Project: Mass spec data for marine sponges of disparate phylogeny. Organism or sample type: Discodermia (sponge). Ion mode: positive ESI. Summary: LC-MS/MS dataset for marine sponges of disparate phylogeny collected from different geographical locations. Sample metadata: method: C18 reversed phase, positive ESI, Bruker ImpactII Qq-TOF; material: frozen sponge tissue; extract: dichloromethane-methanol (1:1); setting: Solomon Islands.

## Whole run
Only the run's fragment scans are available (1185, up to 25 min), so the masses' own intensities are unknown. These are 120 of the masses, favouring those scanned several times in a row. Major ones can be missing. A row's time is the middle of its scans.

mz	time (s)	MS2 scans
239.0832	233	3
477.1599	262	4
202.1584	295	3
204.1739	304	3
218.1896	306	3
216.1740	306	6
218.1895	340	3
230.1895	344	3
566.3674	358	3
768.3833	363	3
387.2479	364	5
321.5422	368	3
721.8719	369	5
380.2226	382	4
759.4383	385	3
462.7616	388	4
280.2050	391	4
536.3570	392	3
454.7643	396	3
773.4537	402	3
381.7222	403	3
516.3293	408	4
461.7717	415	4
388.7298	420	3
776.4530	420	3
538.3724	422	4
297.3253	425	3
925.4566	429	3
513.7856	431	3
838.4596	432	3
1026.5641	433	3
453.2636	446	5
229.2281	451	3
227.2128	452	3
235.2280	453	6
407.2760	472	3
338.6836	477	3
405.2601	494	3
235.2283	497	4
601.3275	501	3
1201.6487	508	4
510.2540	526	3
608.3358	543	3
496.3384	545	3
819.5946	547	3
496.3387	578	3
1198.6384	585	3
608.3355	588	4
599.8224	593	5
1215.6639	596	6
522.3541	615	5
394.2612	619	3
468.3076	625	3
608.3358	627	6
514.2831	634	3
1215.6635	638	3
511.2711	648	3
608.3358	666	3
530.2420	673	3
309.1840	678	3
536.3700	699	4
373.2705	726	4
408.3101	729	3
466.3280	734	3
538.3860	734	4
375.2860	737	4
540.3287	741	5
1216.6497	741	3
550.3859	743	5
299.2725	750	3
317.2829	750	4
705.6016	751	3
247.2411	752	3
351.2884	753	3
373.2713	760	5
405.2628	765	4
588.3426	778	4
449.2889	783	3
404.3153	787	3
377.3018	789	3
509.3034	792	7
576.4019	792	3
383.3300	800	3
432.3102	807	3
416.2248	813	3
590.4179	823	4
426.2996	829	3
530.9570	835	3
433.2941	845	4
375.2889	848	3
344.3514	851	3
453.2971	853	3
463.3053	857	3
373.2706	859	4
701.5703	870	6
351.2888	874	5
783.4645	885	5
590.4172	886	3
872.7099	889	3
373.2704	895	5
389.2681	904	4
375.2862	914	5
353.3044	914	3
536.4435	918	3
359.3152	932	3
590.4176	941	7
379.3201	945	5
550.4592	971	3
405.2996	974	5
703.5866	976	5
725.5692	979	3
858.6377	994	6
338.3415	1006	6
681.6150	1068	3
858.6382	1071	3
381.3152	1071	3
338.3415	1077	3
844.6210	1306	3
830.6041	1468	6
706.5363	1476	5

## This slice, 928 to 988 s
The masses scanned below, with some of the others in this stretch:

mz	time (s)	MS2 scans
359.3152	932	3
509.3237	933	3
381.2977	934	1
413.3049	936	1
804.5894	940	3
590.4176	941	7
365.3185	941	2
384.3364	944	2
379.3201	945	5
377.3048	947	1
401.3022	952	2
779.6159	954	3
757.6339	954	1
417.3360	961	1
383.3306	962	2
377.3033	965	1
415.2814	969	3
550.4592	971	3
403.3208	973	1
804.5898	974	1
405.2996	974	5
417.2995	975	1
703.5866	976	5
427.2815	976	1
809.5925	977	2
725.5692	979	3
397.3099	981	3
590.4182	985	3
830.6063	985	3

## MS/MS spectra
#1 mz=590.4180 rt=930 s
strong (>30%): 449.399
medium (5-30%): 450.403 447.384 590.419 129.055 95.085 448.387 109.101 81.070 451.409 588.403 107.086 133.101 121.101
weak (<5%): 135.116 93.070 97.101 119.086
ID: The ion is C31H61NO7P+. Likely class: Glycerophospholipids.
Fragment ions: 81.070 = C6H9+; 93.070 = C7H9+; 95.085 = C7H11+; 97.101 = C7H13+; 107.086 = C8H11+; 109.101 = C8H13+; 121.101 = C9H13+; 129.055 = C6H9O3+; 133.101 = C10H13+; 135.116 = C10H15+; 449.399 = C29H53O3+; 590.419 = C31H61NO7P+ (precursor)

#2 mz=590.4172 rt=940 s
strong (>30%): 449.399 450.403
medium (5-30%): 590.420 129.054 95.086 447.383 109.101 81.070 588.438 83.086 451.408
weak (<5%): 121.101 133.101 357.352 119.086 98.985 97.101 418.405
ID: Ion C31H61NO7P+, likely [M+H]+ of C31H60NO7P; structure open. Likely class: Glycerophospholipids.
Fragment ions: 81.070 = C6H9+; 83.086 = C6H11+; 95.086 = C7H11+; 97.101 = C7H13+; 109.101 = C8H13+; 119.086 = C9H11+; 121.101 = C9H13+; 129.054 = C6H9O3+; 133.101 = C10H13+; 447.383 = C29H51O3+; 590.420 = C31H61NO7P+ (precursor)

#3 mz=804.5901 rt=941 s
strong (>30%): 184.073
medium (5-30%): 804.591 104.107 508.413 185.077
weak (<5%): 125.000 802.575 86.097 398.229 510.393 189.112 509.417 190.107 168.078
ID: Formula only (level 4): ion C47H83NO7P+; adduct uncertain.
Fragment ions: 104.107 = C5H14NO+; 184.073 = C5H15NO4P+; 508.413 = C34H54NO2+; 804.591 = C47H83NO7P+ (precursor)

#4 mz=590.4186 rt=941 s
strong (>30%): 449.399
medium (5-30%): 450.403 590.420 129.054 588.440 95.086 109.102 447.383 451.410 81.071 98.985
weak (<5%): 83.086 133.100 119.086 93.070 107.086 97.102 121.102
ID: Ion C31H61NO7P+, likely [M+H]+ of C31H60NO7P; structure open. Likely class: Glycerophospholipids.
Fragment ions: 81.071 = C6H9+; 83.086 = C6H11+; 93.070 = C7H9+; 95.086 = C7H11+; 98.985 = H4O4P+; 109.102 = C8H13+; 119.086 = C9H11+; 129.054 = C6H9O3+; 133.100 = C10H13+; 447.383 = C29H51O3+; 590.420 = C31H61NO7P+ (precursor)

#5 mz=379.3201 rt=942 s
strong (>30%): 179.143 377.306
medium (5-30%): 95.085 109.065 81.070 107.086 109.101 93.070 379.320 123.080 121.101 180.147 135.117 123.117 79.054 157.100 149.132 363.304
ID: Ion C24H43O3+, likely [M+H]+ of C24H42O3; structure open.
Fragment ions: 79.054 = C6H7+; 81.070 = C6H9+; 93.070 = C7H9+; 95.085 = C7H11+; 107.086 = C8H11+; 109.065 = C7H9O+; 109.101 = C8H13+; 121.101 = C9H13+; 123.080 = C8H11O+; 123.117 = C9H15+; 135.117 = C10H15+; 149.132 = C11H17+; 157.100 = C12H13+; 179.143 = C12H19O+; 379.320 = C24H43O3+ (precursor)

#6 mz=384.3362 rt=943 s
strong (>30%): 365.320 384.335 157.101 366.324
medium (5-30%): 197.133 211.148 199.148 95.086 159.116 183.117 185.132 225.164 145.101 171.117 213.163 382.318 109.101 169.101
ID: Small ions: 169.101 C13H13+, 159.116 C12H15+, 157.101 C12H13+, 145.101 C11H13+, 109.101 C8H13+. No confident formula. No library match.

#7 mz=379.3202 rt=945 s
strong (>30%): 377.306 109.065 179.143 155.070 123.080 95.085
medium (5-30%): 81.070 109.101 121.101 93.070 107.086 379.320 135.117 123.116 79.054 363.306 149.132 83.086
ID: Ion C24H43O3+, likely [M+H]+ of C24H42O3; structure open.
Fragment ions: 79.054 = C6H7+; 81.070 = C6H9+; 83.086 = C6H11+; 93.070 = C7H9+; 95.085 = C7H11+; 107.086 = C8H11+; 109.065 = C7H9O+; 109.101 = C8H13+; 121.101 = C9H13+; 123.080 = C8H11O+; 123.116 = C9H15+; 135.117 = C10H15+; 149.132 = C11H17+; 155.070 = C8H11O3+; 179.143 = C12H19O+; 379.320 = C24H43O3+ (precursor)

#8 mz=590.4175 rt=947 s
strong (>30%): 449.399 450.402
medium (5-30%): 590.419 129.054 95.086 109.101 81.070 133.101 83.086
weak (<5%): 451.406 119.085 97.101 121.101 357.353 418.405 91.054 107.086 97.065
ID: The ion is C31H61NO7P+. Likely class: Glycerophospholipids.
Fragment ions: 81.070 = C6H9+; 83.086 = C6H11+; 95.086 = C7H11+; 97.101 = C7H13+; 109.101 = C8H13+; 119.085 = C9H11+; 121.101 = C9H13+; 129.054 = C6H9O3+; 133.101 = C10H13+; 449.399 = C29H53O3+; 590.419 = C31H61NO7P+ (precursor)

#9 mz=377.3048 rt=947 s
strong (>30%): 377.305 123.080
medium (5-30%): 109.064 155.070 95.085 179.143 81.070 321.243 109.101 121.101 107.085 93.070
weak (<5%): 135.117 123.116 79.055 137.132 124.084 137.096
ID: Ion C24H41O3+, likely [M+H]+ of C24H40O3; structure open. Likely class: Fatty Acyls.
Fragment ions: 79.055 = C6H7+; 81.070 = C6H9+; 93.070 = C7H9+; 95.085 = C7H11+; 107.085 = C8H11+; 109.064 = C7H9O+; 109.101 = C8H13+; 121.101 = C9H13+; 123.080 = C8H11O+; 123.116 = C9H15+; 135.117 = C10H15+; 137.096 = C9H13O+; 137.132 = C10H17+; 155.070 = C8H11O3+; 179.143 = C12H19O+
Structure candidates for C24H40O3 [M+H]+, most likely first: CCCCCc1oc(C=CCCCCCCCCC(=O)OCC)c(C)c1C (in silico): 16%; not listed: 84%

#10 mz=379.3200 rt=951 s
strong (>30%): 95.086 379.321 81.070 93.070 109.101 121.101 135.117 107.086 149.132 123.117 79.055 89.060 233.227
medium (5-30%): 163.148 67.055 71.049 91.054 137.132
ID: Ion formula probably C24H43O3+.
Fragment ions: 67.055 = C5H7+; 71.049 = C4H7O+; 79.055 = C6H7+; 81.070 = C6H9+; 91.054 = C7H7+; 93.070 = C7H9+; 95.086 = C7H11+; 107.086 = C8H11+; 109.101 = C8H13+; 121.101 = C9H13+; 123.117 = C9H15+; 135.117 = C10H15+; 137.132 = C10H17+; 149.132 = C11H17+; 163.148 = C12H19+; 379.321 = C24H43O3+ (precursor)

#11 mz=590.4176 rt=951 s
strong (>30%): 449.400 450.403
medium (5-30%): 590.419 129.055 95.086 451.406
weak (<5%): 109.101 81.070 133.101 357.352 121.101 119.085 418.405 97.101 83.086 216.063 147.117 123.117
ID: The ion is C31H61NO7P+.

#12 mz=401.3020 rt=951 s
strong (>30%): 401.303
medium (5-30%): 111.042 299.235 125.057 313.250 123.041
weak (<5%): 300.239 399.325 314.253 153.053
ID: Ion formula probably C24H42NaO3+.
Fragment ions: 111.042 = C4H8NaO2+; 123.041 = C5H8NaO2+; 125.057 = C5H10NaO2+; 153.053 = C6H10NaO3+; 299.235 = C21H31O+; 401.303 = C24H42NaO3+ (precursor)
Structure candidates for C24H42O3 [M+Na]+, most likely first: C=CCOCCC1C(C)(OC2CCCCO2)CCC2C(C)(C)CCCC21C: 18%; not listed: 82%

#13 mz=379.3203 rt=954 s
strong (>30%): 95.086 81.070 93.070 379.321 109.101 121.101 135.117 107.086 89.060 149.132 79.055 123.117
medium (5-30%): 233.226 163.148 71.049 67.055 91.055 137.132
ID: Ion formula probably C24H43O3+.
Fragment ions: 67.055 = C5H7+; 71.049 = C4H7O+; 79.055 = C6H7+; 81.070 = C6H9+; 91.055 = C7H7+; 93.070 = C7H9+; 95.086 = C7H11+; 107.086 = C8H11+; 109.101 = C8H13+; 121.101 = C9H13+; 123.117 = C9H15+; 135.117 = C10H15+; 137.132 = C10H17+; 149.132 = C11H17+; 163.148 = C12H19+; 233.226 = C17H29+; 379.321 = C24H43O3+ (precursor)

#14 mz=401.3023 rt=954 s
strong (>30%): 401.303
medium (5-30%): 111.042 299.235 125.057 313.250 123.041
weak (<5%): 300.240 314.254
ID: Tentative formulas, best first: C24H42NaO3+ 0.10. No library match.

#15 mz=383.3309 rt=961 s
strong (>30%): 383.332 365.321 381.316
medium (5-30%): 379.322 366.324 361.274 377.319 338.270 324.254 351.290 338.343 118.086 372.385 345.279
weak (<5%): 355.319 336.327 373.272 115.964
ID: Ion formula probably C27H43O+. A better scan would help confirm this.

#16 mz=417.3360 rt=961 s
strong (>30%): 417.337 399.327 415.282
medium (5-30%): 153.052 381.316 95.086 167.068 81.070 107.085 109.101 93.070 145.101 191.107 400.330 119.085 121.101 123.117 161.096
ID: The ion is C27H45O3+. Likely class: Steroids and steroid derivatives.
Fragment ions: 81.070 = C6H9+; 93.070 = C7H9+; 95.086 = C7H11+; 107.085 = C8H11+; 109.101 = C8H13+; 119.085 = C9H11+; 121.101 = C9H13+; 123.117 = C9H15+; 145.101 = C11H13+; 161.096 = C11H13O+; 191.107 = C12H15O2+; 417.337 = C27H45O3+ (precursor)
Structure candidates for C27H44O3 [M+H]+, most likely first: Calcitriol, C=C1C(=CC=C2CCCC3(C)C2CCC3C(C)CCCC(C)(C)O)CC(O)CC1O: 25%; Secalciferol, C=C1CCC(O)CC1=CC=C1CCCC2(C)C1CCC2C(C)CCC(O)C(C)(C)O: 23%; Tacalcitol, C=C1C(=CC=C2CCCC3(C)C2CCC3C(C)CCC(O)C(C)C)CC(O)CC1O: 13%; 7-keto-25-hydroxycholesterol, CC(CCCC(C)(C)O)C1CCC2C3C(=O)C=C4CC(O)CCC4(C)C3CCC12C: 4%; not listed: 35%

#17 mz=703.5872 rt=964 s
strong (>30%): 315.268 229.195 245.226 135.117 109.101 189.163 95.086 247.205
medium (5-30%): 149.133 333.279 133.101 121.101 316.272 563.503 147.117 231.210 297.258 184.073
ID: Small ions: 147.117 C11H15+, 135.117 C10H15+, 133.101 C10H13+, 121.101 C9H13+, 109.101 C8H13+, 95.086 C7H11+. No confident formula. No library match.

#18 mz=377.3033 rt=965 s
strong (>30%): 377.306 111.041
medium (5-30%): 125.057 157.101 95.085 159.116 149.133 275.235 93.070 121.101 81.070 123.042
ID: Small ions: 159.116 C12H15+, 157.101 C12H13+, 149.133 C11H17+, 121.101 C9H13+, 95.085 C7H11+, 93.070 C7H9+. No confident formula. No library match.

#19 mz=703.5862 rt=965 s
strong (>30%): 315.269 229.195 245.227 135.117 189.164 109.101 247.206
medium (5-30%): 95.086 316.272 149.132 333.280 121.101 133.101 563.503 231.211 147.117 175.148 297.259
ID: Small ions: 149.132 C11H17+, 147.117 C11H15+, 133.101 C10H13+, 121.101 C9H13+, 109.101 C8H13+. No confident formula. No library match.

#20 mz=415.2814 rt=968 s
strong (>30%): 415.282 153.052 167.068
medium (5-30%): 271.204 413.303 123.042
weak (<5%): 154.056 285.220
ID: Ion C24H40NaO4+, likely [M+Na]+ of C24H40O4; structure open.
Fragment ions: 123.042 = C5H8NaO2+; 153.052 = C6H10NaO3+; 167.068 = C7H12NaO3+; 271.204 = C19H27O+; 285.220 = C20H29O+; 415.282 = C24H40NaO4+ (precursor)

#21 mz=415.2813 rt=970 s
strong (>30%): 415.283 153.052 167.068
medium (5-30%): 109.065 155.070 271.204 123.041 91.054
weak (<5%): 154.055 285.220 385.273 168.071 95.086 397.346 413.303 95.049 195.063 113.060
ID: Ion C24H40NaO4+, likely [M+Na]+ of C24H40O4; structure open.
Fragment ions: 91.054 = C7H7+; 109.065 = C7H9O+; 123.041 = C5H8NaO2+; 153.052 = C6H10NaO3+; 155.070 = C8H11O3+; 167.068 = C7H12NaO3+; 271.204 = C19H27O+; 285.220 = C20H29O+; 415.283 = C24H40NaO4+ (precursor)

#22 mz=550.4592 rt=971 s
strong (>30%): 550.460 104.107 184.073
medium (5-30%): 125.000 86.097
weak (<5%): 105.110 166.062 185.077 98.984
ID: Ion formula probably C30H65NO5P+.
Fragment ions: 86.097 = C5H12N+; 104.107 = C5H14NO+; 125.000 = C2H6O4P+; 166.062 = C5H13NO3P+; 184.073 = C5H15NO4P+; 550.460 = C30H65NO5P+ (precursor)

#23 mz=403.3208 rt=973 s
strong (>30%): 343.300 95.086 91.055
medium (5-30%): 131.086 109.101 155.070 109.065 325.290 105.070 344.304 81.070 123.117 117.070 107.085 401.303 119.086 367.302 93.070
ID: Ion formula probably C26H43O3+. A better scan would help confirm this.
Fragment ions: 81.070 = C6H9+; 91.055 = C7H7+; 93.070 = C7H9+; 95.086 = C7H11+; 105.070 = C8H9+; 107.085 = C8H11+; 109.065 = C7H9O+; 109.101 = C8H13+; 117.070 = C9H9+; 119.086 = C9H11+; 123.117 = C9H15+; 131.086 = C10H11+; 155.070 = C8H11O3+

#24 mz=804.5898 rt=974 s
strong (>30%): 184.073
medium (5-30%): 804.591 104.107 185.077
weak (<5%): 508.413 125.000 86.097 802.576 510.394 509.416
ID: Ion formula probably C45H84NNaO7P+. Another ion of the same compound would help confirm this.
Fragment ions: 104.107 = C5H14NO+; 804.591 = C45H84NNaO7P+ (precursor)

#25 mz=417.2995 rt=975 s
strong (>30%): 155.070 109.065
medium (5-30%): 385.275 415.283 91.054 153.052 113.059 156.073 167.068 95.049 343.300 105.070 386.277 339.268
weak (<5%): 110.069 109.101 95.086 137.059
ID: Ion formula probably C26H41O4+.
Fragment ions: 91.054 = C7H7+; 95.049 = C6H7O+; 95.086 = C7H11+; 105.070 = C8H9+; 109.065 = C7H9O+; 109.101 = C8H13+; 113.059 = C6H9O2+; 155.070 = C8H11O3+

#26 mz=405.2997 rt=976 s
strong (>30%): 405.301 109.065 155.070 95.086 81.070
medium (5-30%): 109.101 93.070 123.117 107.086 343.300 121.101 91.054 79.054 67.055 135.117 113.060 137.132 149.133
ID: Small ions: 137.132 C10H17+, 135.117 C10H15+, 123.117 C9H15+, 109.101 C8H13+, 109.065 C7H9O+, 107.086 C8H11+, 95.086 C7H11+, 93.070 C7H9+, 91.054 C7H7+, 81.070 C6H9+, 79.054 C6H7+, 67.055 C5H7+. No confident formula. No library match.

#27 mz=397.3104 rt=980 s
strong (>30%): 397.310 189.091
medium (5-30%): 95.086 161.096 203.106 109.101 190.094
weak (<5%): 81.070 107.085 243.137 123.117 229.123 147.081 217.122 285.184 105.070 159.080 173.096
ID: The ion is C27H41O2+. Likely class: Steroids and steroid derivatives.
Fragment ions: 81.070 = C6H9+; 95.086 = C7H11+; 105.070 = C8H9+; 107.085 = C8H11+; 109.101 = C8H13+; 123.117 = C9H15+; 159.080 = C11H11O+; 161.096 = C11H13O+; 173.096 = C12H13O+; 189.091 = C12H13O2+; 203.106 = C13H15O2+; 217.122 = C14H17O2+; 243.137 = C16H19O2+; 285.184 = C19H25O2+; 397.310 = C27H41O2+ (precursor)
Structure candidates for C27H40O2 [M+H]+, most likely first: CC(C)CCCC(C)C1CCC2C3=C(CCC21C)C1(C)CCC(=O)CC1=CC3=O (in silico): 6%; CC(C)CCCC(C)C1CCC2C3=CC(=O)C4=CC(=O)CCC4(C)C3CCC21C (in silico): 4%; not listed: 90%

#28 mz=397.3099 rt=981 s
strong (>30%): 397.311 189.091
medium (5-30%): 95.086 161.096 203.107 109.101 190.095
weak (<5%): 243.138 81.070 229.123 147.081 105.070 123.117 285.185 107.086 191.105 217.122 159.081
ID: The ion is C27H41O2+. Likely class: Steroids and steroid derivatives.
Fragment ions: 81.070 = C6H9+; 95.086 = C7H11+; 105.070 = C8H9+; 109.101 = C8H13+; 123.117 = C9H15+; 147.081 = C10H11O+; 159.081 = C11H11O+; 161.096 = C11H13O+; 189.091 = C12H13O2+; 191.105 = C12H15O2+; 217.122 = C14H17O2+; 397.311 = C27H41O2+ (precursor)
Structure candidates for C27H40O2 [M+H]+, most likely first: CC(C)CCCC(C)C1CCC2C3=C(CCC21C)C1(C)CCC(=O)CC1=CC3=O (in silico): 6%; CC(C)CCCC(C)C1CCC2C3=CC(=O)C4=CC(=O)CCC4(C)C3CCC21C (in silico): 4%; not listed: 90%

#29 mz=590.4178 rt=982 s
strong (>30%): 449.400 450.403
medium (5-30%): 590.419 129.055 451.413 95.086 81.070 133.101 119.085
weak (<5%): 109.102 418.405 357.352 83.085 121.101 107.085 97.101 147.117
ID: The ion is C31H61NO7P+.

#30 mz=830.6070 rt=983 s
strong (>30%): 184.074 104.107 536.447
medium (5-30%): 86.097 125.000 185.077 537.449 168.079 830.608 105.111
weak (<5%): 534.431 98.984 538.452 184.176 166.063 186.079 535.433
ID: Precursor ion composition C49H85NO7P+; no structure assigned.
Fragment ions: 86.097 = C5H12N+; 104.107 = C5H14NO+; 125.000 = C2H6O4P+; 830.608 = C49H85NO7P+ (precursor)

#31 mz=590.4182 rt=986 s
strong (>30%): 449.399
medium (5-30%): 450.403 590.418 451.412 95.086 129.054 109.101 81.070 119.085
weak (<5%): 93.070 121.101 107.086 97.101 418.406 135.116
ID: The ion is C31H61NO7P+. Likely class: Glycerophospholipids.
Fragment ions: 81.070 = C6H9+; 93.070 = C7H9+; 95.086 = C7H11+; 109.101 = C8H13+; 119.085 = C9H11+; 121.101 = C9H13+; 129.054 = C6H9O3+; 449.399 = C29H53O3+; 451.412 = C29H55O3+; 590.418 = C31H61NO7P+ (precursor)

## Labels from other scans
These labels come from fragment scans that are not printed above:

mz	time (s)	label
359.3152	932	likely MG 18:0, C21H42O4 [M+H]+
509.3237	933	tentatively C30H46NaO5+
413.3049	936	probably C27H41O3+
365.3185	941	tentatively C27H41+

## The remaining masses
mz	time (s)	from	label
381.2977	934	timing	probably [M+Na]+ of the molecule that gives 359.3152 (likely MG 18:0)
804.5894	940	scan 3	C47H83NO7P+
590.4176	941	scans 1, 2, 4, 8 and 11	probably C31H60NO7P [M+H]+
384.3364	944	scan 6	no label
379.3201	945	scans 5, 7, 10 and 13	probably C24H42O3 [M+H]+
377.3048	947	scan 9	probably C24H40O3 [M+H]+
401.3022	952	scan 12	tentatively C24H42NaO3+
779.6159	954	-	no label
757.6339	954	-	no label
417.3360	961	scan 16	C27H45O3+
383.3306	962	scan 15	tentatively C27H43O+
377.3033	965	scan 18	no label
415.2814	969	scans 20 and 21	probably C24H40O4 [M+Na]+
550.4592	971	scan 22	tentatively C30H65NO5P+
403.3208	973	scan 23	tentatively C26H43O3+
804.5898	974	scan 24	tentatively C45H84NNaO7P+
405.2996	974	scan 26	no label
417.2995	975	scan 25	tentatively C26H41O4+
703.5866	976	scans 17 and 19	no label
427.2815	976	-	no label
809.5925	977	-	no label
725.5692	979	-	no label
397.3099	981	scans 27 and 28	C27H41O2+
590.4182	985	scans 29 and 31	probably C31H61NO7P+
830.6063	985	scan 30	C49H85NO7P+

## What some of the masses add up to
- At 932 s, 2 masses probably come from one molecule, likely MG 18:0 (C21H42O4): 359.3152 [M+H]+ and 381.2977 [M+Na]+.